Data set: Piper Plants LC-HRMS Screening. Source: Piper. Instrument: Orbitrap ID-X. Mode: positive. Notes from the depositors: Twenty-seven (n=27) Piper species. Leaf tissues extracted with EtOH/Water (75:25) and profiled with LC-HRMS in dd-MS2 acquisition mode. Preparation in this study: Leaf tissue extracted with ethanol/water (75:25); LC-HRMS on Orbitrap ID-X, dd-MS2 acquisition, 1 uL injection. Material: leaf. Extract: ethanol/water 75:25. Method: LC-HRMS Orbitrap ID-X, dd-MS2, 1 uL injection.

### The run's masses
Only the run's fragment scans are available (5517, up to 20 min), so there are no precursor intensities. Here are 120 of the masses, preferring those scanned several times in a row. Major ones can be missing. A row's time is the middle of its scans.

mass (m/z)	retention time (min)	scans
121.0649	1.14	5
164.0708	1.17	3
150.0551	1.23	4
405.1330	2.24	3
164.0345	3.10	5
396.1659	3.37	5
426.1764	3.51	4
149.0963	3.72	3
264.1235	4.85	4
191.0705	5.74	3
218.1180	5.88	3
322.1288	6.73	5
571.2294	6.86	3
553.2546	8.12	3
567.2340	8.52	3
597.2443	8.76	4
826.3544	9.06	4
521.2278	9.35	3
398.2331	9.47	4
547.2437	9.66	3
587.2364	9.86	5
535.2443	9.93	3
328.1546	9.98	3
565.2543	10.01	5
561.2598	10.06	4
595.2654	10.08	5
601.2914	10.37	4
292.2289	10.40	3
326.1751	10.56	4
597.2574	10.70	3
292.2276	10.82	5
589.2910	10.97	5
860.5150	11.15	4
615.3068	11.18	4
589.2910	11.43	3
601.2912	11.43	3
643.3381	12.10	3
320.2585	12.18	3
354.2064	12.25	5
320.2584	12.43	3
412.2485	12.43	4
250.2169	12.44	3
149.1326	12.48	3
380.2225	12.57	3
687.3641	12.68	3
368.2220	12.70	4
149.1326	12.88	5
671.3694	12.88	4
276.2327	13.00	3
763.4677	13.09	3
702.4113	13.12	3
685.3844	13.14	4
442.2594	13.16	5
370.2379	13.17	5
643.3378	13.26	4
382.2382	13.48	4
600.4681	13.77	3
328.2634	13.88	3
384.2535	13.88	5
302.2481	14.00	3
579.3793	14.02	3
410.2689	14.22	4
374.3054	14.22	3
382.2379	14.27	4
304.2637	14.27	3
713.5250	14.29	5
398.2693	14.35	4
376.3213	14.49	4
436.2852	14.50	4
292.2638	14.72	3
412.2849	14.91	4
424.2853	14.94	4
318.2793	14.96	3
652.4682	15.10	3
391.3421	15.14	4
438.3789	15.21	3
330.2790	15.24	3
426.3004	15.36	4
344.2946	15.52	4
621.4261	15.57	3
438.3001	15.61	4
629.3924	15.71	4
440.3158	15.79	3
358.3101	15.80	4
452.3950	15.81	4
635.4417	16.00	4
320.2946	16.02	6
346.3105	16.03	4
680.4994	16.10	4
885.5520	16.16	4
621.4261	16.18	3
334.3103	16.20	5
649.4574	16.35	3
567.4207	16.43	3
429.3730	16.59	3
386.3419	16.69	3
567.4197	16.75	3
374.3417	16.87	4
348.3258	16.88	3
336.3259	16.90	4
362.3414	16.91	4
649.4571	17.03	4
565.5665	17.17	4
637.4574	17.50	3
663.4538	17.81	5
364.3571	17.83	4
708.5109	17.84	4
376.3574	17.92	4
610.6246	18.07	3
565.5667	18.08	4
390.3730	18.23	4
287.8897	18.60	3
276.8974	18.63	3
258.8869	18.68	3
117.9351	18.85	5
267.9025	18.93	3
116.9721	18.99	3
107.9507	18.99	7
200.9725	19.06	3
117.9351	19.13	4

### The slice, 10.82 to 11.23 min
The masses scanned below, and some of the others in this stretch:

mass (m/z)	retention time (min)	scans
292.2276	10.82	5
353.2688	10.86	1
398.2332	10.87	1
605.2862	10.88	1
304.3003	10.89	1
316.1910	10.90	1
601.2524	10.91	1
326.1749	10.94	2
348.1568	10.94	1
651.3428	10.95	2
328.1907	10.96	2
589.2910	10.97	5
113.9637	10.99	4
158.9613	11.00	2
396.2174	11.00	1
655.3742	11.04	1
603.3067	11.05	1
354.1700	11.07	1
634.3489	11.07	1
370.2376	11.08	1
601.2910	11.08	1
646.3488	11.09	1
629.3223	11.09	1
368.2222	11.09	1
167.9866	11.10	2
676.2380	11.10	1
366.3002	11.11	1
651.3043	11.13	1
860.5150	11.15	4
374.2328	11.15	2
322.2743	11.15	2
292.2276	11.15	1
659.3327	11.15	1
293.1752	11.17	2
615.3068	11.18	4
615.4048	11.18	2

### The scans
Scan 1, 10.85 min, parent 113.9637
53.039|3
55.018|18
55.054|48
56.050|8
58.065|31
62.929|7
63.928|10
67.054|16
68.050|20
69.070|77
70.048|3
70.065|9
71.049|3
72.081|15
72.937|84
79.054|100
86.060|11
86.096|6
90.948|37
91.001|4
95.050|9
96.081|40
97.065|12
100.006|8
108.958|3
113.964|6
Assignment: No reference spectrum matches. No confident formula.

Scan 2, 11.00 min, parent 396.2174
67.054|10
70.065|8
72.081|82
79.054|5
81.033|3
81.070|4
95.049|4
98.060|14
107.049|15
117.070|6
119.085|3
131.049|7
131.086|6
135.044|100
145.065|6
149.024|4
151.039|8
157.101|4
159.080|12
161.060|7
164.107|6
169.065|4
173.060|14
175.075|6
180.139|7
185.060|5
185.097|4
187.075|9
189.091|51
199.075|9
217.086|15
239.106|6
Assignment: Ion formula probably C24H30NO4+.
Fragment ions:
- m/z 239.106 C16H15O2+ (C8H15NO2 lost)
- m/z 217.086 C13H13O3+ (C11H17NO lost)
- m/z 199.075 C13H11O2+ (C11H19NO2 lost)
- m/z 189.091 C12H13O2+
- m/z 187.075 C12H11O2+
- m/z 185.060 C12H9O2+
- m/z 180.139 C11H18NO+
- m/z 175.075 C11H11O2+
- m/z 173.060 C11H9O2+
- m/z 164.107 C10H14NO+
- m/z 161.060 C10H9O2+
- m/z 159.080 C11H11O+
- m/z 151.039 C8H7O3+
- m/z 149.024 C8H5O3+
- m/z 145.065 C10H9O+
- m/z 135.044 C8H7O2+
- m/z 131.086 C10H11+
- m/z 131.049 C9H7O+
- m/z 117.070 C9H9+
- m/z 107.049 C7H7O+
- m/z 98.060 C5H8NO+
- m/z 95.049 C6H7O+
- m/z 79.054 C6H7+
- m/z 72.081 C4H10N+
- m/z 70.065 C4H8N+
- m/z 67.054 C5H7+

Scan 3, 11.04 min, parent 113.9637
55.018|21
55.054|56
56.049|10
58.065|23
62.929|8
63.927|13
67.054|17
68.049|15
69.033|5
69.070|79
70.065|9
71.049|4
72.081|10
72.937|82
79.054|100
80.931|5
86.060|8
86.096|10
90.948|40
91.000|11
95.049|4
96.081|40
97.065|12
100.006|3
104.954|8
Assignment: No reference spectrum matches. No confident formula.

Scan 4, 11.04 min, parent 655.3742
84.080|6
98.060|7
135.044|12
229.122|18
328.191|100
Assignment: [2M+H]+ of C20H25NO3; best candidate, uncertain: Piperamide-C9:2, O=C(C=CCCCCC=Cc1ccc2c(c1)OCO2)N1CCCC1. This ion alone may not settle the call.
Fragment ions:
- m/z 328.191 C20H26NO3+
- m/z 229.122 C15H17O2+
- m/z 135.044 C8H7O2+
- m/z 98.060 C5H8NO+
- m/z 84.080 C5H10N+

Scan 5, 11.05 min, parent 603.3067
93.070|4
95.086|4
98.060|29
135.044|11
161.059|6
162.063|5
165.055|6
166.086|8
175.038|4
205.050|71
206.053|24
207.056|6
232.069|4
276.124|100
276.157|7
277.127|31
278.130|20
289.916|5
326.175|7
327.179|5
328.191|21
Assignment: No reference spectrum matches. Candidate ion formulas, none certain: C35H43N2O7+ 0.19. Fragments with one fitting formula: 98.060 C5H8NO+.

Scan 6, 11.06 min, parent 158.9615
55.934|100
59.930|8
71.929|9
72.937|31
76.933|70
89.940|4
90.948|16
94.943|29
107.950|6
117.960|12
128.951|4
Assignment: Likely salt cluster ion.

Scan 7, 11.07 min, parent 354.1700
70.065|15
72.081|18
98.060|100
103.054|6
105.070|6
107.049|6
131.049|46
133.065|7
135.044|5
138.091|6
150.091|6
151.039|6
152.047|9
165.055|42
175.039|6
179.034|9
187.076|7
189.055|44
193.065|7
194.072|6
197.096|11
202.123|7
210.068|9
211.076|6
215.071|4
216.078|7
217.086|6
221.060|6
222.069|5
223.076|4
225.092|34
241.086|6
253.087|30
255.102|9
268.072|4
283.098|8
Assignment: Ion formula probably C21H24NO4+.
Fragment ions:
- m/z 255.102 C16H15O3+ (C5H9NO lost)
- m/z 253.087 C16H13O3+ (C5H11NO lost)
- m/z 241.086 C15H13O3+ (C6H11NO lost)
- m/z 225.092 C15H13O2+ (C6H11NO2 lost)
- m/z 223.076 C15H11O2+ (C6H13NO2 lost)
- m/z 221.060 C15H9O2+ (C6H15NO2 lost)
- m/z 217.086 C13H13O3+ (C8H11NO lost)
- m/z 215.071 C13H11O3+ (C8H13NO lost)
- m/z 211.076 C14H11O2+ (C7H13NO2 lost)
- m/z 202.123 C13H16NO+ (C8H8O3 lost)
- m/z 197.096 C14H13O+ (C7H11NO3 lost)
- m/z 193.065 C14H9O+ (C7H15NO3 lost)
- m/z 189.055 C11H9O3+ (C10H15NO lost)
- m/z 187.076 C12H11O2+ (C9H13NO2 lost)
- m/z 179.034 C9H7O4+ (C12H17N lost)
- m/z 175.039 C10H7O3+ (C11H17NO lost)
- m/z 165.055 C9H9O3+ (C12H15NO lost)
- m/z 151.039 C8H7O3+
- m/z 150.091 C9H12NO+
- m/z 138.091 C8H12NO+
- m/z 135.044 C8H7O2+
- m/z 133.065 C9H9O+
- m/z 131.049 C9H7O+
- m/z 107.049 C7H7O+
- m/z 105.070 C8H9+
- m/z 103.054 C8H7+
- m/z 98.060 C5H8NO+
- m/z 72.081 C4H10N+
- m/z 70.065 C4H8N+

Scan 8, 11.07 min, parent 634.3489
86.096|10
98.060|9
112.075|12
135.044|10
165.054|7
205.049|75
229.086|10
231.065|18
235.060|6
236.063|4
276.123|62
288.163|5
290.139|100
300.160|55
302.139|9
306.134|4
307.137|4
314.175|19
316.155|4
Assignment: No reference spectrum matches. Candidate ion formulas, none certain: C36H48N3O7+ 0.18. Fragments with one fitting formula: 98.060 C5H8NO+, 86.096 C5H12N+.

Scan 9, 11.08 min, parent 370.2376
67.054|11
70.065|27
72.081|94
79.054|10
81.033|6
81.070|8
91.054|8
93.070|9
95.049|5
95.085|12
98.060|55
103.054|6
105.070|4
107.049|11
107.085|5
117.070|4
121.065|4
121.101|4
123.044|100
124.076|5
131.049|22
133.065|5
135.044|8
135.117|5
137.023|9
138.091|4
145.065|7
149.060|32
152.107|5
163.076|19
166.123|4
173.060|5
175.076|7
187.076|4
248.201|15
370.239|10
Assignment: C23H32NO3+; most likely C23H31NO3 as [M+H]+. No structure assigned.
Fragment ions:
- m/z 370.239 C23H32NO3+ precursor
- m/z 248.201 C16H26NO+ (C7H6O2 lost)
- m/z 187.076 C12H11O2+ (C11H21NO lost)
- m/z 175.076 C11H11O2+ (C12H21NO lost)
- m/z 173.060 C11H9O2+ (C12H23NO lost)
- m/z 163.076 C10H11O2+
- m/z 152.107 C9H14NO+
- m/z 149.060 C9H9O2+
- m/z 145.065 C10H9O+
- m/z 137.023 C7H5O3+
- m/z 135.117 C10H15+
- m/z 135.044 C8H7O2+
- m/z 133.065 C9H9O+
- m/z 131.049 C9H7O+
- m/z 124.076 C7H10NO+
- m/z 123.044 C7H7O2+
- m/z 117.070 C9H9+
- m/z 107.085 C8H11+
- m/z 107.049 C7H7O+
- m/z 103.054 C8H7+
- m/z 98.060 C5H8NO+
- m/z 95.085 C7H11+
- m/z 95.049 C6H7O+
- m/z 93.070 C7H9+
- m/z 91.054 C7H7+
- m/z 81.070 C6H9+
- m/z 81.033 C5H5O+
- m/z 79.054 C6H7+
- m/z 72.081 C4H10N+
- m/z 70.065 C4H8N+
- m/z 67.054 C5H7+
Possible structures for C23H31NO3 [M+H]+ (probability):
- O=C(C=CC=CCCCCCCC=Cc1ccc(O)c(O)c1)N1CCCC1 (in silico) 13%
- none of these 87%

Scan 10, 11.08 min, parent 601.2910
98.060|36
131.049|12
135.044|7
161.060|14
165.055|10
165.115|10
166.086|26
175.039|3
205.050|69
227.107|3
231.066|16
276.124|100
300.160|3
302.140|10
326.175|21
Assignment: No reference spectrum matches. Candidate ion formulas, none certain: C35H41N2O7+ 0.19. Fragments with one fitting formula: 166.086 C9H12NO2+, 98.060 C5H8NO+.

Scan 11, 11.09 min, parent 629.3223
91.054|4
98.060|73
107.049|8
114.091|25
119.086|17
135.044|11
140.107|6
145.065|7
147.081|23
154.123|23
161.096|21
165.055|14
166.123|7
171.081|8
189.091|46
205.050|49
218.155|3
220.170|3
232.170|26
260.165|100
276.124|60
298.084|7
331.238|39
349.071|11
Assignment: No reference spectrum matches. Candidate ion formulas, none certain: C37H45N2O7+ 0.17. Fragments with one fitting formula: 166.123 C10H16NO+, 154.123 C9H16NO+, 140.107 C8H14NO+, 119.086 C9H11+, 114.091 C6H12NO+, 107.049 C7H7O+, 98.060 C5H8NO+.

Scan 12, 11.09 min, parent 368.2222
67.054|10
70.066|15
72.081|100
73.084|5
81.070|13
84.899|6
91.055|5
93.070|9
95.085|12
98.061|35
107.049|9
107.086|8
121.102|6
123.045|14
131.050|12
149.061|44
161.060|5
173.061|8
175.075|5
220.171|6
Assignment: Ion formula probably C23H30NO3+.
Fragment ions:
- m/z 175.075 C11H11O2+ (C12H19NO lost)
- m/z 173.061 C11H9O2+ (C12H21NO lost)
- m/z 161.060 C10H9O2+
- m/z 131.050 C9H7O+
- m/z 123.045 C7H7O2+
- m/z 121.102 C9H13+
- m/z 107.086 C8H11+
- m/z 107.049 C7H7O+
- m/z 98.061 C5H8NO+
- m/z 95.085 C7H11+
- m/z 93.070 C7H9+
- m/z 91.055 C7H7+
- m/z 81.070 C6H9+
- m/z 72.081 C4H10N+
- m/z 70.066 C4H8N+
- m/z 67.054 C5H7+

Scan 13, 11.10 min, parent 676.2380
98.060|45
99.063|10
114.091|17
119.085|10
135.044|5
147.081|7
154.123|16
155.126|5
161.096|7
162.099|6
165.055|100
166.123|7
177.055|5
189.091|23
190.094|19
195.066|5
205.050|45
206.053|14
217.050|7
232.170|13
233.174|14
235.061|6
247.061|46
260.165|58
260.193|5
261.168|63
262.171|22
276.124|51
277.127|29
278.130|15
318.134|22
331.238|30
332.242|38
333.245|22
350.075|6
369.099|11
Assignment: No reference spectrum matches. No confident formula. Fragments with one fitting formula: 166.123 C10H16NO+, 154.123 C9H16NO+, 119.085 C9H11+, 114.091 C6H12NO+, 98.060 C5H8NO+.

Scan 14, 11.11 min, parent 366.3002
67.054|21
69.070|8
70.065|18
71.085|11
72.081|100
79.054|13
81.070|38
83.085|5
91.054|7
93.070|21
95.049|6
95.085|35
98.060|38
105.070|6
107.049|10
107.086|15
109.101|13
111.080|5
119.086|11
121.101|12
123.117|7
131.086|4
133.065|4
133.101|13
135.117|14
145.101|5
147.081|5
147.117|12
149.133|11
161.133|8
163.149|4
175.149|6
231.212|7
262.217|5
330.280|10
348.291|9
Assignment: C22H40NO3+; most likely C22H39NO3 as [M+H]+. No structure assigned.
Fragment ions:
- m/z 348.291 C22H38NO2+ (H2O lost)
- m/z 330.280 C22H36NO+ (2 H2O lost)
- m/z 262.217 C17H28NO+ (C5H12O2 lost)
- m/z 175.149 C13H19+ (C9H21NO3 lost)
- m/z 163.149 C12H19+
- m/z 161.133 C12H17+
- m/z 149.133 C11H17+
- m/z 147.117 C11H15+
- m/z 147.081 C10H11O+
- m/z 145.101 C11H13+
- m/z 135.117 C10H15+
- m/z 133.101 C10H13+
- m/z 133.065 C9H9O+
- m/z 123.117 C9H15+
- m/z 121.101 C9H13+
- m/z 119.086 C9H11+
- m/z 111.080 C7H11O+
- m/z 109.101 C8H13+
- m/z 107.086 C8H11+
- m/z 107.049 C7H7O+
- m/z 105.070 C8H9+
- m/z 98.060 C5H8NO+
- m/z 95.085 C7H11+
- m/z 95.049 C6H7O+
- m/z 93.070 C7H9+
- m/z 91.054 C7H7+
- m/z 83.085 C6H11+
- m/z 81.070 C6H9+
- m/z 79.054 C6H7+
- m/z 72.081 C4H10N+
- m/z 71.085 C5H11+
- m/z 70.065 C4H8N+
- m/z 69.070 C5H9+
- m/z 67.054 C5H7+

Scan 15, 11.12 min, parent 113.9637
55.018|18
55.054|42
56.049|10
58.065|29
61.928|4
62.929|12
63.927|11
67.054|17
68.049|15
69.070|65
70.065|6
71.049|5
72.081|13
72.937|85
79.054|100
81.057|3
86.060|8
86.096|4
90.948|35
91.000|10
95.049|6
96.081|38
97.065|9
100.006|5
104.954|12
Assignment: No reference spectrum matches. No confident formula.

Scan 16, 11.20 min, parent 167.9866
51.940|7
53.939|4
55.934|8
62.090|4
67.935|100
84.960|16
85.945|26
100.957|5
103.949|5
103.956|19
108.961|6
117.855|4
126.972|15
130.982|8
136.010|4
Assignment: Likely inorganic or metal-containing ion.

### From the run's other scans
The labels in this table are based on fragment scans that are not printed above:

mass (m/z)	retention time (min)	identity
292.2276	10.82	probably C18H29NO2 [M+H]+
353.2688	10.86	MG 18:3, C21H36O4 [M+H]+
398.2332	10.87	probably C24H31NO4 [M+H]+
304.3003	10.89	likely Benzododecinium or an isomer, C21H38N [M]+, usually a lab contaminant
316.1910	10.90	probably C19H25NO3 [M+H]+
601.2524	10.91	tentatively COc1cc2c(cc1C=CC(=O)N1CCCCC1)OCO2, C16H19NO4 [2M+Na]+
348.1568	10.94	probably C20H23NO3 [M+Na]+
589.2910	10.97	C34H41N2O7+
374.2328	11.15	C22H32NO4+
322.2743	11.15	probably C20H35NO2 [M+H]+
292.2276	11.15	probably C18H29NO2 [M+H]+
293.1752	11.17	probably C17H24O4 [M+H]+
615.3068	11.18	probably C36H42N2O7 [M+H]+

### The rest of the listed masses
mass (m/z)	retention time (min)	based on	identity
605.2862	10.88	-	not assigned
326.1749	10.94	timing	probably [M+H]+ of the molecule that gives 348.1568 (C20H23NO3)
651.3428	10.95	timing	probably [2M+H]+ of the molecule that gives 348.1568 (C20H23NO3)
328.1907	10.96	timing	probably [M+H]+ of the molecule that gives 655.3742 (tentatively Piperamide-C9:2)
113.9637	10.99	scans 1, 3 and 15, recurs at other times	not assigned (perhaps background, or a peak's tail)
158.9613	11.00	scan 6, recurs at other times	probably a salt cluster ion (perhaps background, or a peak's tail)
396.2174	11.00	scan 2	tentatively C24H30NO4+
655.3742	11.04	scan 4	tentatively Piperamide-C9:2, C20H25NO3 [2M+H]+
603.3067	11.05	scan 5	not assigned
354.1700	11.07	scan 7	tentatively C21H24NO4+
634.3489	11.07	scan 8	not assigned
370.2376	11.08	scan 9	probably C23H31NO3 [M+H]+
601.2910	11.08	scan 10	not assigned
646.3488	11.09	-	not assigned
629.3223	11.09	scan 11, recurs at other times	not assigned (perhaps background, or a peak's tail)
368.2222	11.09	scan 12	tentatively C23H30NO3+
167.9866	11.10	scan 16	probably an inorganic or metal-containing ion
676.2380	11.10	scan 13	not assigned
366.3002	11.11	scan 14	probably C22H39NO3 [M+H]+
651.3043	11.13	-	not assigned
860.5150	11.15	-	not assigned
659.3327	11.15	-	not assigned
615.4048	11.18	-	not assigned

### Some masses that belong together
- At 10.94 min, 3 masses probably come from one molecule, C20H23NO3: 348.1568 [M+Na]+, 326.1749 [M+H]+ and 651.3428 [2M+H]+.
- At 11.04 min, 2 masses probably come from one molecule, tentatively Piperamide-C9:2 (C20H25NO3): 655.3742 [2M+H]+ and 328.1907 [M+H]+.